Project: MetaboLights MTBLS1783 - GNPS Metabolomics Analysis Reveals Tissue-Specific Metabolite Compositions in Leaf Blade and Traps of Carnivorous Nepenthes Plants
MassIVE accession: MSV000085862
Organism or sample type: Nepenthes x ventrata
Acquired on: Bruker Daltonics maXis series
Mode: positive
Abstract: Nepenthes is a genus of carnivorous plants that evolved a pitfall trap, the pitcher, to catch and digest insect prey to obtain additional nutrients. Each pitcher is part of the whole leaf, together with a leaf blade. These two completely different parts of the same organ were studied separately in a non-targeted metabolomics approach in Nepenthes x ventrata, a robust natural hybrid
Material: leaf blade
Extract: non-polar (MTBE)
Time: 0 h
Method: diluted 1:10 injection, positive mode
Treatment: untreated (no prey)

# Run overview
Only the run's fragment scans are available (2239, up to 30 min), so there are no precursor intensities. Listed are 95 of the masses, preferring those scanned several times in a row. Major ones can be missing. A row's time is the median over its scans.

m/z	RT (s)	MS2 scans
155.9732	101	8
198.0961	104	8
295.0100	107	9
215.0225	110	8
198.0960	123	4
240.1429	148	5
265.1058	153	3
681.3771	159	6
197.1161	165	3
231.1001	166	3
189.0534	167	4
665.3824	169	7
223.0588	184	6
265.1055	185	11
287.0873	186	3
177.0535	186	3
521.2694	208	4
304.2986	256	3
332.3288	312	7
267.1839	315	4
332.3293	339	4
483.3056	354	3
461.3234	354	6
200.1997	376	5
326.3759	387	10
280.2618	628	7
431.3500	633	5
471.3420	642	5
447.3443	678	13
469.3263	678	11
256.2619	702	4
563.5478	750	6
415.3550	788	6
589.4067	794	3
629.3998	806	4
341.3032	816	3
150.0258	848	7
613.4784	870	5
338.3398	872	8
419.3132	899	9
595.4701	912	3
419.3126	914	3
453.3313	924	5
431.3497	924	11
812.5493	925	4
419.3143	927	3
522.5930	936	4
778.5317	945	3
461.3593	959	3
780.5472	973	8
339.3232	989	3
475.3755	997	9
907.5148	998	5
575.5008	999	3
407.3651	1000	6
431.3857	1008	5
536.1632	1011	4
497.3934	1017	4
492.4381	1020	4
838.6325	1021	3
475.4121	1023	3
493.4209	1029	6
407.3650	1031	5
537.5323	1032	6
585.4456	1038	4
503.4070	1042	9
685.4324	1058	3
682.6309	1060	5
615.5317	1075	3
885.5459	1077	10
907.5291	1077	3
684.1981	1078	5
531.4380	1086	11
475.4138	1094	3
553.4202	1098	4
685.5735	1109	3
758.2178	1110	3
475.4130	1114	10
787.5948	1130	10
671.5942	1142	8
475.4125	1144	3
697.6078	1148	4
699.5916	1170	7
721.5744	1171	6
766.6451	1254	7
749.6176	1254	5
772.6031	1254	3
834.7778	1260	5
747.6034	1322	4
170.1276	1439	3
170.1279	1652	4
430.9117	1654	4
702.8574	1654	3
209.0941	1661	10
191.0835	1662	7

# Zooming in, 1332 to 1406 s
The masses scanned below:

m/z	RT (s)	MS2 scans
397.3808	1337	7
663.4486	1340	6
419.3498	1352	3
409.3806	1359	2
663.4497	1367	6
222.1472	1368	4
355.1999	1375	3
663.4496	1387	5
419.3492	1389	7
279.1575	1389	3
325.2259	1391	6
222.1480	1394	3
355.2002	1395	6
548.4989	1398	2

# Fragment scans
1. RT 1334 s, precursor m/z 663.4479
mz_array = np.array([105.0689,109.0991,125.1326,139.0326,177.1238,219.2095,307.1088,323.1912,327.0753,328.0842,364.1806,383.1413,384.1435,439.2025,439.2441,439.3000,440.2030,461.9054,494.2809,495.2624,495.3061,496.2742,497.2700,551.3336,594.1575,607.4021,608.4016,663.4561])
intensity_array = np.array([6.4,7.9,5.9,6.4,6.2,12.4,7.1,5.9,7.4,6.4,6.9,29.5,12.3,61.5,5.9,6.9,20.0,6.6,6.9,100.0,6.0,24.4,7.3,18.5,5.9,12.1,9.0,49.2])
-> Formula only (level 4): C42H63O4P, [M+H]+.
Peaks:
663.4561 C42H64O4P+ precursor
496.2742 C30H41O4P+•
495.2624 C30H40O4P+
439.3000 C32H39O+
439.2025 C26H32O4P+
383.1413 C22H24O4P+
307.1088 C16H20O4P+
219.2095 C16H27+
125.1326 C9H17+
105.0689 C8H9+

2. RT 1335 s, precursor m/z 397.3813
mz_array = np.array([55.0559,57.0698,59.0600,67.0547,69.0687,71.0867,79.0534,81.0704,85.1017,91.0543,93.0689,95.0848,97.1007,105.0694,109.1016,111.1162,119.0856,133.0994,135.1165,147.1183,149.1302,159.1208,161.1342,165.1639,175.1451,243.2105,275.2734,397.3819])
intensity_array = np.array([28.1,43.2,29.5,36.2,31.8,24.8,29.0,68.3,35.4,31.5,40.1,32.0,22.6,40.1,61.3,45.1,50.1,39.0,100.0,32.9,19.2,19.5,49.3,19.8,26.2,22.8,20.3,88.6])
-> Ion formula C29H49+; adduct and structure open. Confidence 0.91.
Possible structures for C29H48 [M+H]+ (probability):
C=CC1CCC2(C)C(=CCC3C2CCC2(C)C(C(C)CCCC(C)C)CCC32)C1: 7%
10-methyloctacosa-5,7,9,19,21,23-hexaene, CCCCC=CC=CC=CCCCCCCCCC(C)=CC=CC=CCCCC: 4%
something else: 89%
Peaks:
397.3819 C29H49+ precursor
275.2734 C20H35+
243.2105 C18H27+
165.1639 C12H21+
135.1165 C10H15+
119.0856 C9H11+
111.1162 C8H15+
109.1016 C8H13+
105.0694 C8H9+
97.1007 C7H13+
95.0848 C7H11+
93.0689 C7H9+
91.0543 C7H7+
85.1017 C6H13+
81.0704 C6H9+
79.0534 C6H7+
69.0687 C5H9+
67.0547 C5H7+
57.0698 C4H9+

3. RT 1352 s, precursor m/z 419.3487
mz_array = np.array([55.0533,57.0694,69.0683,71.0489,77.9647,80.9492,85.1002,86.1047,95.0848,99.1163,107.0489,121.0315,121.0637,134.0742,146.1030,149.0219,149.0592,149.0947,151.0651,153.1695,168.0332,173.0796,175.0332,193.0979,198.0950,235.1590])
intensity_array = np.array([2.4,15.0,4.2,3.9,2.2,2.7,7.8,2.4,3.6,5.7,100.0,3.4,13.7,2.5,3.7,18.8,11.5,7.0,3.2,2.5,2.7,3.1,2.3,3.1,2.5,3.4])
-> Ion C27H47O3+, likely [M+H]+ of C27H46O3; structure open. Confidence 0.95.
Possible structures for C27H46O3 [M+H]+ (probability):
octadecyl 3-(4-hydroxyphenyl)propanoate, CCCCCCCCCCCCCCCCCCOC(=O)CCc1ccc(O)cc1: 54%
3-(4-octadecoxyphenyl)propanoic acid, CCCCCCCCCCCCCCCCCCOc1ccc(CCC(=O)O)cc1: 5%
something else: 41%
Peaks:
149.0592 C9H9O2+
121.0637 C8H9O+
107.0489 C7H7O+
99.1163 C7H15+
85.1002 C6H13+
57.0694 C4H9+

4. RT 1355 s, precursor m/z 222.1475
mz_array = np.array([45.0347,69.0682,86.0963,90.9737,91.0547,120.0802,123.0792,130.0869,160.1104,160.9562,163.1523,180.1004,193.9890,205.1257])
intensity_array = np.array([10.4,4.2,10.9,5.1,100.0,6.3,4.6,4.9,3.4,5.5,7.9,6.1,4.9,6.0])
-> Ion formula C13H20NO2+; adduct and structure open. Confidence 0.96.
Peaks:
130.0869 C6H12NO2+
123.0792 C8H11O+
120.0802 C8H10N+
91.0547 C7H7+
86.0963 C5H12N+

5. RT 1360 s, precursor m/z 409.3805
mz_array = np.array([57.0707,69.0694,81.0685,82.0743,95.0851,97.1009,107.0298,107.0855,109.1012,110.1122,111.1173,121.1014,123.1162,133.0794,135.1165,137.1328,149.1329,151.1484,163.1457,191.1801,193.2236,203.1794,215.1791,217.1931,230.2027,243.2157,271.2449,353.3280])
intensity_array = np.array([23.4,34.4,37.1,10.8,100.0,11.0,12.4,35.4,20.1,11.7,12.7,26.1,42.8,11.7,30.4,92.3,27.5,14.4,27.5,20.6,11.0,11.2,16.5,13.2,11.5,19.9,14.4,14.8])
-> Ion formula C30H49+; adduct and structure open. Confidence 1.00.
Peaks:
230.2027 C17H26+•
215.1791 C16H23+
203.1794 C15H23+
151.1484 C11H19+
149.1329 C11H17+
137.1328 C10H17+
135.1165 C10H15+
123.1162 C9H15+
121.1014 C9H13+
111.1173 C8H15+
109.1012 C8H13+
107.0855 C8H11+
97.1009 C7H13+
95.0851 C7H11+
69.0694 C5H9+
57.0707 C4H9+

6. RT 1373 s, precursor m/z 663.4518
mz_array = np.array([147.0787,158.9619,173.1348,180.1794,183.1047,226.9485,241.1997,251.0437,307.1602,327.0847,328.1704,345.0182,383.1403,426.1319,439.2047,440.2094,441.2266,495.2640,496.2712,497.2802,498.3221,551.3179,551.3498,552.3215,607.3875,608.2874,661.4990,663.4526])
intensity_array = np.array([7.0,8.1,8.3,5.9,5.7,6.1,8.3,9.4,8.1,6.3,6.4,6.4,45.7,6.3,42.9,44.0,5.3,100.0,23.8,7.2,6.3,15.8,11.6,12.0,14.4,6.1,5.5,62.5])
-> Ion formula C42H64O4P+; adduct and structure open. Confidence 0.95. Class: Organic phosphoric acids and derivatives.
Peaks:
663.4526 C42H64O4P+ precursor
607.3875 C38H56O4P+
497.2802 C30H42O4P+
496.2712 C30H41O4P+•
495.2640 C30H40O4P+
440.2094 C26H33O4P+•
383.1403 C22H24O4P+

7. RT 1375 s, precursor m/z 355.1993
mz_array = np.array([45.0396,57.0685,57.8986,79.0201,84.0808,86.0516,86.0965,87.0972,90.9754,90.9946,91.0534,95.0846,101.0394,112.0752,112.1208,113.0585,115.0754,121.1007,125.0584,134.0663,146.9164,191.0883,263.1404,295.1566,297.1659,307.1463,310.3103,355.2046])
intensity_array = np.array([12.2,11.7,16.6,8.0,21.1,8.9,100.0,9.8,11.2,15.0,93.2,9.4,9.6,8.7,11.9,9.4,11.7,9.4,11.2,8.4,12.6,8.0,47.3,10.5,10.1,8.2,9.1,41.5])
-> Ion formula C21H27N2O3+; adduct and structure open. Confidence 0.96.
Peaks:
355.2046 C21H27N2O3+ precursor
295.1566 C19H21NO2+•
121.1007 C9H13+
115.0754 C6H11O2+
113.0585 C6H9O2+
112.0752 C6H10NO+
95.0846 C7H11+
91.0534 C7H7+
86.0965 C5H12N+
84.0808 C5H10N+

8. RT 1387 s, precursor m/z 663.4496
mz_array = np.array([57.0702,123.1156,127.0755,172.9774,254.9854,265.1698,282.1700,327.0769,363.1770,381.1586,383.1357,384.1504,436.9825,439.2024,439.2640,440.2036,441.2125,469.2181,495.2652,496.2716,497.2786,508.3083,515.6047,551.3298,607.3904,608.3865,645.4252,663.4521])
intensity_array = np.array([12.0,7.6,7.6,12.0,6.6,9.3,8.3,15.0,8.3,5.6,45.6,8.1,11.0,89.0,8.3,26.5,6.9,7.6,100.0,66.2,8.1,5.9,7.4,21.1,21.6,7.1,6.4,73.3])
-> Formula C42H63O4P, ion [M+H]+. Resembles Tris(2,4-di-tert-butylphenyl)phosphate (CC(C)(C)c1ccc(OP(=O)(Oc2ccc(C(C)(C)C)cc2C(C)(C)C)Oc2ccc(C(C)(C)C)cc2C(C)(C)C)c(C(C)(C)C)c1) but not peak for peak; possibly an isomer.
Peaks:
663.4521 C42H64O4P+ precursor
607.3904 C38H56O4P+
551.3298 C34H48O4P+
497.2786 C30H42O4P+
496.2716 C30H41O4P+•
495.2652 C30H40O4P+
439.2024 C26H32O4P+
327.0769 C18H16O4P+

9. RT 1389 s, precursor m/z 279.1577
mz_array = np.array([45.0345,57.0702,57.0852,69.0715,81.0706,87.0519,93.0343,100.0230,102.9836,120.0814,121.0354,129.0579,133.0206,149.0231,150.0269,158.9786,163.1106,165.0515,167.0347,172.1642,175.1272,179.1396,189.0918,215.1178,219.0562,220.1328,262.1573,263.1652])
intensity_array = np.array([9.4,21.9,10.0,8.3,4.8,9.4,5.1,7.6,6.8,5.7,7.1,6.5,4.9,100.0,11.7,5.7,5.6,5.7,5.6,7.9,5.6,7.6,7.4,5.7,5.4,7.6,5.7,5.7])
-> Ion formula C16H23O4+; adduct and structure open. Confidence 1.00. Class: Benzene and substituted derivatives.
Possible structures for C16H22O4 [M+H]+ (probability):
Diisobutyl phthalate, CC(C)COC(=O)c1ccccc1C(=O)OCC(C)C: 10%
Dibutyl phthalate, CCCCOC(=O)c1ccccc1C(=O)OCCCC: 4%
something else: 86%
Peaks:
163.1106 C11H15O+
149.0231 C8H5O3+
81.0706 C6H9+
57.0702 C4H9+

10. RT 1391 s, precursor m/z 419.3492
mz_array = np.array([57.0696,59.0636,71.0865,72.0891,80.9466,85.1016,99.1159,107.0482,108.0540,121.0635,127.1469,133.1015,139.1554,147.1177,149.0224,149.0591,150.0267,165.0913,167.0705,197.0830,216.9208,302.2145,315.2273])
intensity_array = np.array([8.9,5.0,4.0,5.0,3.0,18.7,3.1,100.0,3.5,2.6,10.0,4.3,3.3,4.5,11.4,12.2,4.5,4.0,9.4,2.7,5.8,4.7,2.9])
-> Ion C27H47O3+, likely [M+H]+ of C27H46O3; structure open. Confidence 0.95.
Possible structures for C27H46O3 [M+H]+ (probability):
octadecyl 3-(4-hydroxyphenyl)propanoate, CCCCCCCCCCCCCCCCCCOC(=O)CCc1ccc(O)cc1: 29%
something else: 71%
Peaks:
167.0705 C9H11O3+
149.0591 C9H9O2+
133.1015 C10H13+
127.1469 C9H19+
107.0482 C7H7O+
85.1016 C6H13+
57.0696 C4H9+

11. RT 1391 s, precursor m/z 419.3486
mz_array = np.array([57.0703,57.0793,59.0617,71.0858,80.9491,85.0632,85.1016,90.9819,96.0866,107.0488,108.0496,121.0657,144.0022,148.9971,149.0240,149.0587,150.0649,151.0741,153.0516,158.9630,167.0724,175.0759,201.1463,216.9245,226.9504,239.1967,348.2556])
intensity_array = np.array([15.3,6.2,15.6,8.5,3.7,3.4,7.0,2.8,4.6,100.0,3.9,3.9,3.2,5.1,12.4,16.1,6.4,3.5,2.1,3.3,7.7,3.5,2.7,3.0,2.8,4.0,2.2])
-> Ion C27H47O3+, likely [M+H]+ of C27H46O3; structure open. This scan alone may not settle the call. Confidence 0.92.
Possible structures for C27H46O3 [M+H]+ (probability):
octadecyl 3-(4-hydroxyphenyl)propanoate, CCCCCCCCCCCCCCCCCCOC(=O)CCc1ccc(O)cc1: 30%
3-(4-octadecoxyphenyl)propanoic acid, CCCCCCCCCCCCCCCCCCOc1ccc(CCC(=O)O)cc1: 3%
something else: 67%
Peaks:
149.0587 C9H9O2+
107.0488 C7H7O+
85.1016 C6H13+
71.0858 C5H11+
57.0703 C4H9+

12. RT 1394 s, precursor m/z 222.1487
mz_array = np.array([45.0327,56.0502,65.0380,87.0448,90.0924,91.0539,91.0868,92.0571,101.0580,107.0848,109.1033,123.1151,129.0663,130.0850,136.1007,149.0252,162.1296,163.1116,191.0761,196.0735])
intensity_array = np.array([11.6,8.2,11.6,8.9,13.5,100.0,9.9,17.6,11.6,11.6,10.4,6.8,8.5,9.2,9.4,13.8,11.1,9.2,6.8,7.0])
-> Ion formula probably C13H20NO2+. This scan alone may not settle the call. Confidence 0.83.
Peaks:
163.1116 C11H15O+
130.0850 C6H12NO2+
107.0848 C8H11+
91.0539 C7H7+
87.0448 C4H7O2+
65.0380 C5H5+
56.0502 C3H6N+
45.0327 C2H5O+

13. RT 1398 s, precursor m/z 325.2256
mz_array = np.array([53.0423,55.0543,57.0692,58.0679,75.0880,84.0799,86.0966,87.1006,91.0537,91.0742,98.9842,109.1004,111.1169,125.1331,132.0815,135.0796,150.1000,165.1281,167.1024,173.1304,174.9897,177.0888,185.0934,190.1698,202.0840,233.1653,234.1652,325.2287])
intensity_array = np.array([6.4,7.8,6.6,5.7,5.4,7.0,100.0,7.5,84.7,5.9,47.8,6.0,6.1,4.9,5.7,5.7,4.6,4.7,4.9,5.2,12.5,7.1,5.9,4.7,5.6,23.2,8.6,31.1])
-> Likely Denatonium, CC[N+](CC)(CC(=O)Nc1c(C)cccc1C)Cc1ccccc1 (C21H29N2O, [M]+). Confidence 0.86.
Possible structures for C21H29N2O [M]+ (probability):
Denatonium, CC[N+](CC)(CC(=O)Nc1c(C)cccc1C)Cc1ccccc1: 86%
something else: 14%
Peaks:
325.2287 C21H29N2O+ precursor
233.1653 C14H21N2O+
135.0796 C9H11O+
125.1331 C9H17+
111.1169 C8H15+
109.1004 C8H13+
91.0537 C7H7+ benzyl/tropylium
86.0966 C5H12N+
84.0799 C5H10N+
57.0692 C4H9+
55.0543 C4H7+

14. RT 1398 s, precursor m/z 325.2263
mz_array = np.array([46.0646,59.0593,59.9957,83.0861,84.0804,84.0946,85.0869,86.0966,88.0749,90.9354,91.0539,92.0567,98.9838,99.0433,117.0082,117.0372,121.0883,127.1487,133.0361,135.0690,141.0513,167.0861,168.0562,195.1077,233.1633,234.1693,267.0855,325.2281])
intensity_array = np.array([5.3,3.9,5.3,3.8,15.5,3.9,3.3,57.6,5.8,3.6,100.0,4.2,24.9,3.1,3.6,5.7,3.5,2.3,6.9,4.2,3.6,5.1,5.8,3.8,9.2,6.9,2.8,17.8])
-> Likely Denatonium, CC[N+](CC)(CC(=O)Nc1c(C)cccc1C)Cc1ccccc1 (C21H29N2O, [M]+). Confidence 0.86.
Possible structures for C21H29N2O [M]+ (probability):
Denatonium, CC[N+](CC)(CC(=O)Nc1c(C)cccc1C)Cc1ccccc1: 86%
something else: 14%
Peaks:
325.2281 C21H29N2O+ precursor
233.1633 C14H21N2O+
167.0861 C13H11+
91.0539 C7H7+ benzyl/tropylium
88.0749 C4H10NO+
86.0966 C5H12N+
84.0804 C5H10N+
46.0646 C2H8N+

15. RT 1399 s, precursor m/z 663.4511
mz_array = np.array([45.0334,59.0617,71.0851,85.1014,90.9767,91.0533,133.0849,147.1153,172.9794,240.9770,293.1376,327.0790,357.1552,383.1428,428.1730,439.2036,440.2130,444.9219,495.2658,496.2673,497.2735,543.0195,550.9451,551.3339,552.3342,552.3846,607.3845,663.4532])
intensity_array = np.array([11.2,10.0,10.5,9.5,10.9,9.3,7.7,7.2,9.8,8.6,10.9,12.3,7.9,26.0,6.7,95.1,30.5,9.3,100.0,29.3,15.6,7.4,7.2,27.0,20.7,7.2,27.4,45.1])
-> [M+H]+ of C42H63O4P; a weak lead is Tris(2,4-di-tert-butylphenyl)phosphate, CC(C)(C)c1ccc(OP(=O)(Oc2ccc(C(C)(C)C)cc2C(C)(C)C)Oc2ccc(C(C)(C)C)cc2C(C)(C)C)c(C(C)(C)C)c1 or something close to it. Confidence 0.70.
Possible structures for C42H63O4P [M+H]+ (probability):
Tris(2,4-di-tert-butylphenyl)phosphate, CC(C)(C)c1ccc(OP(=O)(Oc2ccc(C(C)(C)C)cc2C(C)(C)C)Oc2ccc(C(C)(C)C)cc2C(C)(C)C)c(C(C)(C)C)c1: 36%
something else: 64%
Peaks:
663.4532 C42H64O4P+ precursor
552.3342 C34H49O4P+•
495.2658 C30H40O4P+
439.2036 C26H32O4P+
91.0533 C7H7+
85.1014 C6H13+
71.0851 C5H11+
45.0334 C2H5O+

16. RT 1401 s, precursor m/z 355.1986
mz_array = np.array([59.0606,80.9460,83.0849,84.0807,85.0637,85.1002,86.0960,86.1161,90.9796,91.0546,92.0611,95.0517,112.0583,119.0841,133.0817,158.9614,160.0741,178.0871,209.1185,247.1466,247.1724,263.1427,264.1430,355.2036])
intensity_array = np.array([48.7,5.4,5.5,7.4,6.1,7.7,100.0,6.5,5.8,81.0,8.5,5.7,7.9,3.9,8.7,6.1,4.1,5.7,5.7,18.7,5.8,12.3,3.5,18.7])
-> Ion formula C21H27N2O3+; adduct and structure open. This scan alone may not settle the call. Confidence 0.93.
Peaks:
355.2036 C21H27N2O3+ precursor
263.1427 C19H19O+
247.1466 C19H19+
91.0546 C7H7+
86.0960 C5H12N+
85.1002 C6H13+
85.0637 C5H9O+
84.0807 C5H10N+
83.0849 C6H11+
59.0606 C2H7N2+

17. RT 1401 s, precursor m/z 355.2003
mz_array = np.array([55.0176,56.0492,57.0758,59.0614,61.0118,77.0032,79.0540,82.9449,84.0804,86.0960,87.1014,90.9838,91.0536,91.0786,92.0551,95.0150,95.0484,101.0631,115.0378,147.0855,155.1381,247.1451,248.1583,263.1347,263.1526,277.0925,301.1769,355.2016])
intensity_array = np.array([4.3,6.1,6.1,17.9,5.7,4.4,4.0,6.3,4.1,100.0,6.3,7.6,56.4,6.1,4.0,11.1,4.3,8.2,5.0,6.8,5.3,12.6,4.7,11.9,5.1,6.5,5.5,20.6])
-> Ion formula C21H27N2O3+; adduct and structure open. This scan alone may not settle the call. Confidence 0.93.
Peaks:
355.2016 C21H27N2O3+ precursor
263.1526 C18H19N2+
115.0378 C5H7O3+
95.0484 C6H7O+
91.0536 C7H7+
86.0960 C5H12N+
84.0804 C5H10N+
56.0492 C3H6N+
55.0176 C3H3O+

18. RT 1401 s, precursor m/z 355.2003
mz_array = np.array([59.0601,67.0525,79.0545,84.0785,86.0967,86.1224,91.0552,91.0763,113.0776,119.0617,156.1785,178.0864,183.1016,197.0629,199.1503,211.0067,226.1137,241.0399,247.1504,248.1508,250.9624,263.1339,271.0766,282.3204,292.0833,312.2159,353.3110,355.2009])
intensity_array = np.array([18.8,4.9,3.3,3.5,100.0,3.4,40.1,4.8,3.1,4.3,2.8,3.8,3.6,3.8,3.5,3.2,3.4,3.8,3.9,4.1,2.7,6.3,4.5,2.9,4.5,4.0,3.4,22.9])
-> Ion formula C21H27N2O3+; adduct and structure open. This scan alone may not settle the call. Confidence 0.93.
Peaks:
355.2009 C21H27N2O3+ precursor
86.0967 C5H12N+
59.0601 C2H7N2+

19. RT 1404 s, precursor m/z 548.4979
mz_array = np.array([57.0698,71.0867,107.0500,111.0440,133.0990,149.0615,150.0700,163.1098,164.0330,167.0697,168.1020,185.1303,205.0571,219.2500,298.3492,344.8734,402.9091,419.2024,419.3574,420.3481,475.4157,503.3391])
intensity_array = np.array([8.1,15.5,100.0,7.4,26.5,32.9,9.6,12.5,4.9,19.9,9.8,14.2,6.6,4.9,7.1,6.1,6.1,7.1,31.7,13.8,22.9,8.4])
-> Ion formula probably C35H66NO3+. This scan alone may not settle the call.

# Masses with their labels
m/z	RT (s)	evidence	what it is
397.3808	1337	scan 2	C29H49+
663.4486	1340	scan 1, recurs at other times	probably C42H63O4P [M+H]+ (perhaps background, or a peak's tail)
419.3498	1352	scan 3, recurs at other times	probably C27H46O3 [M+H]+ (perhaps background, or a peak's tail)
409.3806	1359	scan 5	C30H49+
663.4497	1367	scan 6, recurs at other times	C42H64O4P+ (perhaps background, or a peak's tail)
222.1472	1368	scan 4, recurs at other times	C13H20NO2+ (perhaps background, or a peak's tail)
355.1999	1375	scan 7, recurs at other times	C21H27N2O3+ (perhaps background, or a peak's tail)
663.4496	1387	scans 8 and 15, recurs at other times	tentatively Tris(2,4-di-tert-butylphenyl)phosphate or an isomer, C42H63O4P [M+H]+, usually a lab contaminant (perhaps background, or a peak's tail)
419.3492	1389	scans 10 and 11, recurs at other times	probably C27H46O3 [M+H]+ (perhaps background, or a peak's tail)
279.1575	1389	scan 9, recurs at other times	C16H23O4+ (perhaps background, or a peak's tail)
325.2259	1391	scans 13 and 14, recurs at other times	likely Denatonium, C21H29N2O [M]+, usually a lab contaminant (perhaps background, or a peak's tail)
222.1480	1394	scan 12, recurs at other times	tentatively C13H20NO2+ (perhaps background, or a peak's tail)
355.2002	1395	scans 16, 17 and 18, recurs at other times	probably C21H27N2O3+ (perhaps background, or a peak's tail)
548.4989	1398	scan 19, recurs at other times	tentatively C35H66NO3+ (perhaps background, or a peak's tail)